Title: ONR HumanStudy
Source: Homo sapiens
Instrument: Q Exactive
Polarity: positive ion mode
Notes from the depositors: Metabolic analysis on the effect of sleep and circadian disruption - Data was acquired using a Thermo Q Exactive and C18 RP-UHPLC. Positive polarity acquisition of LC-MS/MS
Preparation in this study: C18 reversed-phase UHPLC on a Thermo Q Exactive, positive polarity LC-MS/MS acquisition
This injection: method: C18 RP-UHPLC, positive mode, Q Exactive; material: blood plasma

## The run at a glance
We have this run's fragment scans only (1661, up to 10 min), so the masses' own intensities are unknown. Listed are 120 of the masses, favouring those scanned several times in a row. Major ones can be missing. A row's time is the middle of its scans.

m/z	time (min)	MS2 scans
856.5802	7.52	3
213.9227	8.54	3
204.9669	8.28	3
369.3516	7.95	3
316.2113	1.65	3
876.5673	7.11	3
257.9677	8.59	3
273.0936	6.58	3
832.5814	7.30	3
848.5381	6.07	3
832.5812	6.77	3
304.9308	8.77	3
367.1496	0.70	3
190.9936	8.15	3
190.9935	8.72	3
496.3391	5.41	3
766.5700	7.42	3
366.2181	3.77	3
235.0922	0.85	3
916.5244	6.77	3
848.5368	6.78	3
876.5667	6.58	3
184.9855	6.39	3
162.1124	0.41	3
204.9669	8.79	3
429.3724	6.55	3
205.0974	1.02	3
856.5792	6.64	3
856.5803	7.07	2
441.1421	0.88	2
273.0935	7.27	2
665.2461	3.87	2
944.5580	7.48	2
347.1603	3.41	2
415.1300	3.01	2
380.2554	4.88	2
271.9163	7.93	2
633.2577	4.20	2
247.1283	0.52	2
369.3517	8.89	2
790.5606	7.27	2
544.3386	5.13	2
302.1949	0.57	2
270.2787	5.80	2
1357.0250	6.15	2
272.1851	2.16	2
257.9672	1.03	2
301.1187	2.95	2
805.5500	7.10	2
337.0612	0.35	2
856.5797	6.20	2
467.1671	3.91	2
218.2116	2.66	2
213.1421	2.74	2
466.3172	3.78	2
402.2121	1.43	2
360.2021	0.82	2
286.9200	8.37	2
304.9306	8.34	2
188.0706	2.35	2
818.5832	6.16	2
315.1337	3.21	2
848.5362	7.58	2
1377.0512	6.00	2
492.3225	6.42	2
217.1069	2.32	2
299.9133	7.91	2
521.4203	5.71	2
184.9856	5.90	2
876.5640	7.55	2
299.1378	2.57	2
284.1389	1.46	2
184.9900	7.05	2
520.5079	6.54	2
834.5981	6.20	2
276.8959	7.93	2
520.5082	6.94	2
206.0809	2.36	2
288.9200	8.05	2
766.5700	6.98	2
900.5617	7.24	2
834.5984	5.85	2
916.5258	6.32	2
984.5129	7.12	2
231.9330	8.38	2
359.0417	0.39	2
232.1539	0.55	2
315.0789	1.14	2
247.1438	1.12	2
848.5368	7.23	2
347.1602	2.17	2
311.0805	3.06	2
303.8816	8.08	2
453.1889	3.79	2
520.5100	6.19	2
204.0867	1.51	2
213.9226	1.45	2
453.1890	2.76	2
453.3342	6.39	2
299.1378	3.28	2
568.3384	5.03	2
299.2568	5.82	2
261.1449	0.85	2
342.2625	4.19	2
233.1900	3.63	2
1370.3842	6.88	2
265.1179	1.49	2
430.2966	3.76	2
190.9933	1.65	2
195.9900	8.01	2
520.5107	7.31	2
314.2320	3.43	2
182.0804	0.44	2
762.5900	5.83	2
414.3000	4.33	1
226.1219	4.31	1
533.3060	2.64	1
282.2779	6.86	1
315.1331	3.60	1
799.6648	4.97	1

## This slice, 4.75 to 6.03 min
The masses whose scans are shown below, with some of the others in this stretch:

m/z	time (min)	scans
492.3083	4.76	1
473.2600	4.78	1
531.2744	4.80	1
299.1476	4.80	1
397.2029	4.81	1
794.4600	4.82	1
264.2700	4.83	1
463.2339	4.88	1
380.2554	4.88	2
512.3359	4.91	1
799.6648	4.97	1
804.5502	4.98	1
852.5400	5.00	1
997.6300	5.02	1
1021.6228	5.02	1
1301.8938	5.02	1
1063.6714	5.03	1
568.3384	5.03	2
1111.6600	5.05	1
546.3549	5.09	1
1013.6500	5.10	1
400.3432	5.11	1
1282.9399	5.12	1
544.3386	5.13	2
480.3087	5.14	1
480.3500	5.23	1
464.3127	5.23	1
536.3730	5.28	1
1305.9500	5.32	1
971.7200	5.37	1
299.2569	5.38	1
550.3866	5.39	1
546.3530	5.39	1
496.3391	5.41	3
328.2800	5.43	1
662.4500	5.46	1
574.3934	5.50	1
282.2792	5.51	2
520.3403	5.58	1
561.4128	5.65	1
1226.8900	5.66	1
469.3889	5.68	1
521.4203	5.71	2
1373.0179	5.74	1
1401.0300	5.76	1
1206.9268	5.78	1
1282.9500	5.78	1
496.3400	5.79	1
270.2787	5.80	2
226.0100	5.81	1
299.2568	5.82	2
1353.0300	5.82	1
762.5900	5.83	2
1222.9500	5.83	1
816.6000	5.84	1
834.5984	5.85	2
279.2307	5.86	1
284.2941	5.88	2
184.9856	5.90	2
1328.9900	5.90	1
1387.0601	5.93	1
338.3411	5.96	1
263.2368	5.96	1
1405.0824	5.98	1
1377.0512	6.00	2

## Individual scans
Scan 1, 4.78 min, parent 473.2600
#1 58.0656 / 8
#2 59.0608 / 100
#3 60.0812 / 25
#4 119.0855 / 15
Small ions: 119.0855 C9H11+, 60.0812 C3H10N+, 59.0608 C2H7N2+, 58.0656 C3H8N+. Tentative formulas, best first: C21H37N4O8+, score 0.11. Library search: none.

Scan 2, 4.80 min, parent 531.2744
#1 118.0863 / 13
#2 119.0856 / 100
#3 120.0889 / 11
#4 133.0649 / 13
Small ions: 119.0856 C9H11+, 118.0863 C5H12NO2+. Formula: undetermined. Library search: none.

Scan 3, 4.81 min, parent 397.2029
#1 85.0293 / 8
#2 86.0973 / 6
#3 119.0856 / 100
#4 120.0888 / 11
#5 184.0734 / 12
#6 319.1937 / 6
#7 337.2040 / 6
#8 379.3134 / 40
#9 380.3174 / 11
Small ions: 119.0856 C9H11+, 86.0973 C5H12N+, 85.0293 C4H5O2+. Formula: undetermined. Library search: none.

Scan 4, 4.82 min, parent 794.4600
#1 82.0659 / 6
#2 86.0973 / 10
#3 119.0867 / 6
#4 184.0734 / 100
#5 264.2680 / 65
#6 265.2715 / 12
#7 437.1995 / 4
Small ions: 86.0973 C5H12N+, 82.0659 C5H8N+. Formula: undetermined. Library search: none.

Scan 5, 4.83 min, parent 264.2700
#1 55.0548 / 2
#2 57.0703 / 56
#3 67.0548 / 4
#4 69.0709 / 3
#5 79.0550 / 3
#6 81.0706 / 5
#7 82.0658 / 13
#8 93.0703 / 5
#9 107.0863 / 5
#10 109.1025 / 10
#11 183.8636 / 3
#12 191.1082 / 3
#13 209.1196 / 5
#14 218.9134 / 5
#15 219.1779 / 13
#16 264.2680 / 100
Best ion formula, uncertain: C18H34N+. This scan alone may not settle the call.
Fragment ions: 55.0548 C4H7+ | 57.0703 C4H9+ | 67.0548 C5H7+ (C13H27N lost) | 69.0709 C5H9+ (C13H25N lost) | 79.0550 C6H7+ (C12H27N lost) | 81.0706 C6H9+ (C12H25N lost) | 82.0658 C5H8N+ (C13H26 lost) | 93.0703 C7H9+ (C11H25N lost) | 107.0863 C8H11+ (C10H23N lost) | 264.2680 precursor

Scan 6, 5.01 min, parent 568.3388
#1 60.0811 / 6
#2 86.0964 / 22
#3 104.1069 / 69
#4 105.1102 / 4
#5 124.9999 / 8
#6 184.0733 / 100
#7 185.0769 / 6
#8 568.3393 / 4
[M+H]+ of LPC 22:6, C30H50NO7P (rule-based lipid annotation).
Fragment ions: 60.0811 C3H10N+ | 86.0964 C5H12N+ | 104.1069 C5H14NO+ | 124.9999 C2H6O4P+ | 184.0733 C5H15NO4P+ | 568.3393 precursor

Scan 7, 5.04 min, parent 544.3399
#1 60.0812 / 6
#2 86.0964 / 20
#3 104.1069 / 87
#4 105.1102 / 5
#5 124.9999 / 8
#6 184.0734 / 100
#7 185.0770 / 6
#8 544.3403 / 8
Level 3: LPC 20:4 | C28H50NO7P | [M+H]+.
Fragment ions: 60.0812 C3H10N+ | 86.0964 C5H12N+ | 104.1069 C5H14NO+ | 124.9999 C2H6O4P+ | 184.0734 C5H15NO4P+ | 544.3403 precursor

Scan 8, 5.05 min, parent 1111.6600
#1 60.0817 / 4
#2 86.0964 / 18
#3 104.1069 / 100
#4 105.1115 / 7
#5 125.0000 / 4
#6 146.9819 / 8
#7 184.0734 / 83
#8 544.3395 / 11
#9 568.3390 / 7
Small ions: 104.1069 C5H14NO+, 86.0964 C5H12N+. Formula: undetermined. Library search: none.

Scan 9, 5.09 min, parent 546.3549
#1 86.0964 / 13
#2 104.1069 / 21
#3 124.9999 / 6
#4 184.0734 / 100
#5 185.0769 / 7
[M+H]+ of LPC 20:3, C28H52NO7P (rule-based lipid annotation).
Fragment ions: 86.0964 C5H12N+ | 104.1069 C5H14NO+ | 124.9999 C2H6O4P+ | 184.0734 C5H15NO4P+

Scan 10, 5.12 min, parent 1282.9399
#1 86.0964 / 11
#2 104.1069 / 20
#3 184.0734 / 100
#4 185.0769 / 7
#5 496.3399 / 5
Small ions: 104.1069 C5H14NO+, 86.0964 C5H12N+. Formula: undetermined. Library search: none.

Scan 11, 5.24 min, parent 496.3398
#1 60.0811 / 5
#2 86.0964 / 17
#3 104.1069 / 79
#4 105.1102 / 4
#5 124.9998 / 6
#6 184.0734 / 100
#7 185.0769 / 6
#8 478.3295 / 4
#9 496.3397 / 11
lysophosphatidylcholine; LPC 16:0; C24H50NO7P; [M+H]+.
Fragment ions: 60.0811 C3H10N+ | 86.0964 C5H12N+ | 104.1069 C5H14NO+ | 124.9998 C2H6O4P+ | 184.0734 C5H15NO4P+ | 478.3295 C24H49NO6P+ (H2O lost) | 496.3397 precursor

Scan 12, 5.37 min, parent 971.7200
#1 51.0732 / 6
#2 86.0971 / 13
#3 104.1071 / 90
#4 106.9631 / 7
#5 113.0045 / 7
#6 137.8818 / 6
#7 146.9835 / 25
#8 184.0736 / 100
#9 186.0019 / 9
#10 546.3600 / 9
Small ions: 104.1071 C5H14NO+, 86.0971 C5H12N+. Formula: undetermined. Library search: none.

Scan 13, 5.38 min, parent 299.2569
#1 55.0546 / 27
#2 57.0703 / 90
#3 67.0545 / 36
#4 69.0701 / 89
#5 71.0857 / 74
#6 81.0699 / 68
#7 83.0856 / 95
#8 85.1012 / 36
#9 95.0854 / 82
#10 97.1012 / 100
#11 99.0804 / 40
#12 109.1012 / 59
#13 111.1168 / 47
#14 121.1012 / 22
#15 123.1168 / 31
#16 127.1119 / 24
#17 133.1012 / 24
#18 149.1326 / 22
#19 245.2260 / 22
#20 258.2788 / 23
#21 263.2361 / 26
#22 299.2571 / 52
The ion is C18H35O3+.
Fragment ions: 55.0546 C4H7+ | 57.0703 C4H9+ | 67.0545 C5H7+ | 69.0701 C5H9+ | 71.0857 C5H11+ | 81.0699 C6H9+ | 83.0856 C6H11+ | 85.1012 C6H13+ | 95.0854 C7H11+ | 97.1012 C7H13+ | 99.0804 C6H11O+ | 109.1012 C8H13+ (C10H22O3 lost) | 111.1168 C8H15+ (C10H20O3 lost) | 121.1012 C9H13+ | 123.1168 C9H15+ (C9H20O3 lost) | 127.1119 C8H15O+ (C10H20O2 lost) | 133.1012 C10H13+ | 149.1326 C11H17+ | 245.2260 C18H29+ (3 H2O lost) | 263.2361 C18H31O+ (2 H2O lost) | 299.2571 precursor

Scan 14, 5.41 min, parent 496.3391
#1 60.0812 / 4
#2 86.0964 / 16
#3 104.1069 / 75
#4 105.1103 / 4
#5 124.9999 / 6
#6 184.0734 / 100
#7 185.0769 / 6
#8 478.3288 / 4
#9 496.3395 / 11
lysophosphatidylcholine; LPC 16:0; C24H50NO7P; [M+H]+.
Fragment ions: 60.0812 C3H10N+ | 86.0964 C5H12N+ | 104.1069 C5H14NO+ | 124.9999 C2H6O4P+ | 184.0734 C5H15NO4P+ | 478.3288 C24H49NO6P+ (H2O lost) | 496.3395 precursor

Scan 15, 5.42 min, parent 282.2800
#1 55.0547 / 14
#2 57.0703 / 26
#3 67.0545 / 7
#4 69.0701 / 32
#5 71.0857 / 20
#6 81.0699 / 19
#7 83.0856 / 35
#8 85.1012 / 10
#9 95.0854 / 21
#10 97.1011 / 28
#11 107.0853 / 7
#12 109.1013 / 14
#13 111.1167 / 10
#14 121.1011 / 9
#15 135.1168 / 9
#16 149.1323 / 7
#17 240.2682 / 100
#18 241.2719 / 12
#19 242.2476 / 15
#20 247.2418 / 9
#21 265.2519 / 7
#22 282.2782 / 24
The ion is C18H36NO+.
Fragment ions: 55.0547 C4H7+ | 57.0703 C4H9+ | 67.0545 C5H7+ | 69.0701 C5H9+ | 71.0857 C5H11+ | 81.0699 C6H9+ | 83.0856 C6H11+ (C12H25NO lost) | 85.1012 C6H13+ (C12H23NO lost) | 95.0854 C7H11+ (C11H25NO lost) | 97.1011 C7H13+ (C11H23NO lost) | 107.0853 C8H11+ | 109.1013 C8H13+ (C10H23NO lost) | 111.1167 C8H15+ (C10H21NO lost) | 121.1011 C9H13+ | 135.1168 C10H15+ | 149.1323 C11H17+ | 240.2682 C16H34N+ (C2H2O lost) | 242.2476 C15H32NO+ (C3H4 lost) | 247.2418 C18H31+ (H2O + NH3 lost) | 265.2519 C18H33O+ (NH3 lost) | 282.2782 precursor

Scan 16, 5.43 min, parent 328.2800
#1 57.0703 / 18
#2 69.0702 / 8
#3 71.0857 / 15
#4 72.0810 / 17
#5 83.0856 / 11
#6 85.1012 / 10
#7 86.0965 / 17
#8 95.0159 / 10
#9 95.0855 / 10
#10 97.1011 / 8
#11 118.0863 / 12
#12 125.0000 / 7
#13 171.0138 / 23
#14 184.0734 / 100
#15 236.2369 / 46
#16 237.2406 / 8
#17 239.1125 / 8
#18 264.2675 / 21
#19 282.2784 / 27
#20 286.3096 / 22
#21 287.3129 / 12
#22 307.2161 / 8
Small ions: 118.0863 C5H12NO2+, 97.1011 C7H13+, 95.0855 C7H11+, 86.0965 C5H12N+, 85.1012 C6H13+, 83.0856 C6H11+, 72.0810 C4H10N+, 71.0857 C5H11+, 69.0702 C5H9+, 57.0703 C4H9+. Formula: undetermined. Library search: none.

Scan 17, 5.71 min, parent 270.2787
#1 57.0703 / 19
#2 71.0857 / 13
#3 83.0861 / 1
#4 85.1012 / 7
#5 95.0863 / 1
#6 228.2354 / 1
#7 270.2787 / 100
The ion is C17H36NO+.
Fragment ions: 57.0703 C4H9+ | 71.0857 C5H11+ (C12H25NO lost) | 83.0861 C6H11+ (C11H25NO lost) | 85.1012 C6H13+ (C11H23NO lost) | 95.0863 C7H11+ | 270.2787 precursor

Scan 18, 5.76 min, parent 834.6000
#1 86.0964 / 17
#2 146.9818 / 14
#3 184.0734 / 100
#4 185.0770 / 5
[M+H]+ of PC 40:6, C48H84NO8P.
Fragment ions: 86.0964 C5H12N+ | 184.0734 C5H15NO4P+

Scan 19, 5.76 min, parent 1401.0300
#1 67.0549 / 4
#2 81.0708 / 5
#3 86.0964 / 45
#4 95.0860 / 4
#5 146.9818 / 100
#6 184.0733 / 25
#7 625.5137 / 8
Small ions: 86.0964 C5H12N+, 81.0708 C6H9+. Formula: undetermined. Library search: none.

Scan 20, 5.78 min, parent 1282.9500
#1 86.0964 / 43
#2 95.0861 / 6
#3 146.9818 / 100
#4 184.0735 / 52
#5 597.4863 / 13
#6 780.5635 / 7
Small ions: 95.0861 C7H11+, 86.0964 C5H12N+. Formula: undetermined. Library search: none.

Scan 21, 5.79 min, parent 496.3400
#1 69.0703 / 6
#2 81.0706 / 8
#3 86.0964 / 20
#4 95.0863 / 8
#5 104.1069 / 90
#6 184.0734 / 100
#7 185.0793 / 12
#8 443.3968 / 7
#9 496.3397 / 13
lysophosphatidylcholine; LPC 16:0; C24H50NO7P; [M+H]+.
Fragment ions: 69.0703 C5H9+ | 81.0706 C6H9+ | 86.0964 C5H12N+ | 95.0863 C7H11+ | 104.1069 C5H14NO+ | 184.0734 C5H15NO4P+ | 496.3397 precursor

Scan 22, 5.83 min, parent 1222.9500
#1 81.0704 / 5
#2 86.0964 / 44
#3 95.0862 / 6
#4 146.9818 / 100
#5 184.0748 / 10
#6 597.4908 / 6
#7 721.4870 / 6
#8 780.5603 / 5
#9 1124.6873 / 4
Small ions: 95.0862 C7H11+, 86.0964 C5H12N+. Formula: undetermined. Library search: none.

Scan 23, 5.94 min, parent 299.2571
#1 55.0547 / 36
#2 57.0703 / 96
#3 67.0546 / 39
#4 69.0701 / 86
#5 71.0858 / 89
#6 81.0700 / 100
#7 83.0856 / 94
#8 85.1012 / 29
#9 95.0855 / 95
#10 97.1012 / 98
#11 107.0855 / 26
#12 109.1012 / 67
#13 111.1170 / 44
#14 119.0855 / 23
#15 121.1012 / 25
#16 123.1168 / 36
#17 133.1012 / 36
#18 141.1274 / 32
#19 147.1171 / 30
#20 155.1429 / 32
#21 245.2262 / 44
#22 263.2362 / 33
The ion is C18H35O3+. Class: Fatty Acyls.
Fragment ions: 55.0547 C4H7+ | 57.0703 C4H9+ | 67.0546 C5H7+ | 69.0701 C5H9+ | 71.0858 C5H11+ | 81.0700 C6H9+ | 83.0856 C6H11+ | 85.1012 C6H13+ | 95.0855 C7H11+ | 97.1012 C7H13+ | 107.0855 C8H11+ | 109.1012 C8H13+ (C10H22O3 lost) | 111.1170 C8H15+ (C10H20O3 lost) | 119.0855 C9H11+ | 121.1012 C9H13+ | 123.1168 C9H15+ (C9H20O3 lost) | 133.1012 C10H13+ | 141.1274 C9H17O+ (C9H18O2 lost) | 147.1171 C11H15+ | 155.1429 C10H19O+ (C8H16O2 lost) | 245.2262 C18H29+ (3 H2O lost) | 263.2362 C18H31O+ (2 H2O lost)

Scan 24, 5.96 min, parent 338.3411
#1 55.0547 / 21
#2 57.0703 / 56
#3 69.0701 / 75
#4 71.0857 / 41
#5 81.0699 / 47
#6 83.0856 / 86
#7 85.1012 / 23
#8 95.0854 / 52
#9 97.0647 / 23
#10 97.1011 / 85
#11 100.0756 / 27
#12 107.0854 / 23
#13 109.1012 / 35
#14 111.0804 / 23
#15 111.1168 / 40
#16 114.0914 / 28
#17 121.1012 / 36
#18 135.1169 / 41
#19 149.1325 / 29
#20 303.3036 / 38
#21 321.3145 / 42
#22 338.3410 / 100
Lipid FA 22:1 amide (C22H43NO, [M+H]+), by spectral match.
Fragment ions: 55.0547 C4H7+ | 57.0703 C4H9+ | 69.0701 C5H9+ | 71.0857 C5H11+ | 81.0699 C6H9+ | 83.0856 C6H11+ | 85.1012 C6H13+ | 95.0854 C7H11+ | 97.0647 C6H9O+ | 97.1011 C7H13+ | 100.0756 C5H10NO+ | 107.0854 C8H11+ | 109.1012 C8H13+ | 111.0804 C7H11O+ | 111.1168 C8H15+ | 114.0914 C6H12NO+ | 121.1012 C9H13+ | 135.1169 C10H15+ | 149.1325 C11H17+ | 303.3036 C22H39+ (H2O + NH3 lost) | 321.3145 C22H41O+ (NH3 lost) | 338.3410 precursor

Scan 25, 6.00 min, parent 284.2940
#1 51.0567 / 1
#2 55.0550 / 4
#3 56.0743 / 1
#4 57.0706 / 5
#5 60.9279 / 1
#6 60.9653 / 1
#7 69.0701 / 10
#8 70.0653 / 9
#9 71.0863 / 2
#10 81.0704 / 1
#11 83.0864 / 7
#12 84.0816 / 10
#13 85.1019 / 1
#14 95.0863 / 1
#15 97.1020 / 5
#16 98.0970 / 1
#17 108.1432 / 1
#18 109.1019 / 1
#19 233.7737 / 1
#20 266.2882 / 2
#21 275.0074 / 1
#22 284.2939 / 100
Likely formula C18H37NO ([M+H]+, ion C18H38NO+).
Structure candidates for C18H37NO [M+H]+, most likely first: N-octadecylidenehydroxylamine, CCCCCCCCCCCCCCCCCC=NO (18%) | none of these (82%)
Fragment ions: 55.0550 C4H7+ | 57.0706 C4H9+ | 69.0701 C5H9+ | 70.0653 C4H8N+ | 71.0863 C5H11+ | 81.0704 C6H9+ | 83.0864 C6H11+ | 84.0816 C5H10N+ | 85.1019 C6H13+ (C12H25NO lost) | 95.0863 C7H11+ | 97.1020 C7H13+ (C11H25NO lost) | 98.0970 C6H12N+ (C12H26O lost) | 109.1019 C8H13+ | 284.2939 precursor

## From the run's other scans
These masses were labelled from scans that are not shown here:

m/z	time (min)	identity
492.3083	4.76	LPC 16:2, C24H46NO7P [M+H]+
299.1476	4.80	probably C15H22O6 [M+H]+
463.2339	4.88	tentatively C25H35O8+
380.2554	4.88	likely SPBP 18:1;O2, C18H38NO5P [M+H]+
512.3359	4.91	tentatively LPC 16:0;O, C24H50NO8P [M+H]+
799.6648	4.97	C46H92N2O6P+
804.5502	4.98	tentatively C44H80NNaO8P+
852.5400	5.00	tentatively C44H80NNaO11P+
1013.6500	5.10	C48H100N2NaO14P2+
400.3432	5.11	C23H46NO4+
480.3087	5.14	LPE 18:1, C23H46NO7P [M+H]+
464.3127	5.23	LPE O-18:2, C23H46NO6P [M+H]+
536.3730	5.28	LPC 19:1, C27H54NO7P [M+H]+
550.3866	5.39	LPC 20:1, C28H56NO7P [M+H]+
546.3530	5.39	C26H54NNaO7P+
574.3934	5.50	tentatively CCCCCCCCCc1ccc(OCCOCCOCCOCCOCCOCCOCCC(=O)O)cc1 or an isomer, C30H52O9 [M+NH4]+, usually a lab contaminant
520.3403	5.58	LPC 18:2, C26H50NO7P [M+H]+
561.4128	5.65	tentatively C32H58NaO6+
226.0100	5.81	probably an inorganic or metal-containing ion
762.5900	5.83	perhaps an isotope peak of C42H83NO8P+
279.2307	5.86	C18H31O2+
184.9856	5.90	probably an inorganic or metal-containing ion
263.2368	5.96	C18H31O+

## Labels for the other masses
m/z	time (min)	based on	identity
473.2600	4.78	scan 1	unknown
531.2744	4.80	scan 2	unknown
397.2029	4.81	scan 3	unknown
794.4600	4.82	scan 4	unknown
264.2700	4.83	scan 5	tentatively C18H34N+
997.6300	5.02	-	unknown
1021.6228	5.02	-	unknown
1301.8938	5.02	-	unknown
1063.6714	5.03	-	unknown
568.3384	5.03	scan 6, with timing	LPC 22:6, C30H50NO7P [M+H]+, though it may just be [M+Na]+ of the molecule that gives 546.3549 (LPC 20:3)
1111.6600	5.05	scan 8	unknown
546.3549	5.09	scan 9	LPC 20:3, C28H52NO7P [M+H]+
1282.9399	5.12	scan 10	unknown
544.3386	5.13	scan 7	LPC 20:4, C28H50NO7P [M+H]+
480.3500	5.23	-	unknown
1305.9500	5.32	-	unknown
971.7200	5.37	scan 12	unknown
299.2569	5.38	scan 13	C18H35O3+
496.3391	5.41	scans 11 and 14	LPC 16:0, C24H50NO7P [M+H]+
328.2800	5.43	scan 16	unknown
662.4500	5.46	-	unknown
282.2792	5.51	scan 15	C18H36NO+
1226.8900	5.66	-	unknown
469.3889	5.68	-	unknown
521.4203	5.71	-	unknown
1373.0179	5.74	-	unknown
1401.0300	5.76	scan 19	unknown
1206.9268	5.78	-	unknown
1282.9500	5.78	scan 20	unknown
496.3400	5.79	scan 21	LPC 16:0, C24H50NO7P [M+H]+
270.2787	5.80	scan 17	C17H36NO+
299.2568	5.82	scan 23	C18H35O3+
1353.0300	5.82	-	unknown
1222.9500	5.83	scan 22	unknown
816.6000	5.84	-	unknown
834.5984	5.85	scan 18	PC 40:6, C48H84NO8P [M+H]+
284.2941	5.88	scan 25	probably C18H37NO [M+H]+
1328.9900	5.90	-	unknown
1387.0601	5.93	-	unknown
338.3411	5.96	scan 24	putatively FA 22:1 amide, C22H43NO [M+H]+, usually a lab contaminant
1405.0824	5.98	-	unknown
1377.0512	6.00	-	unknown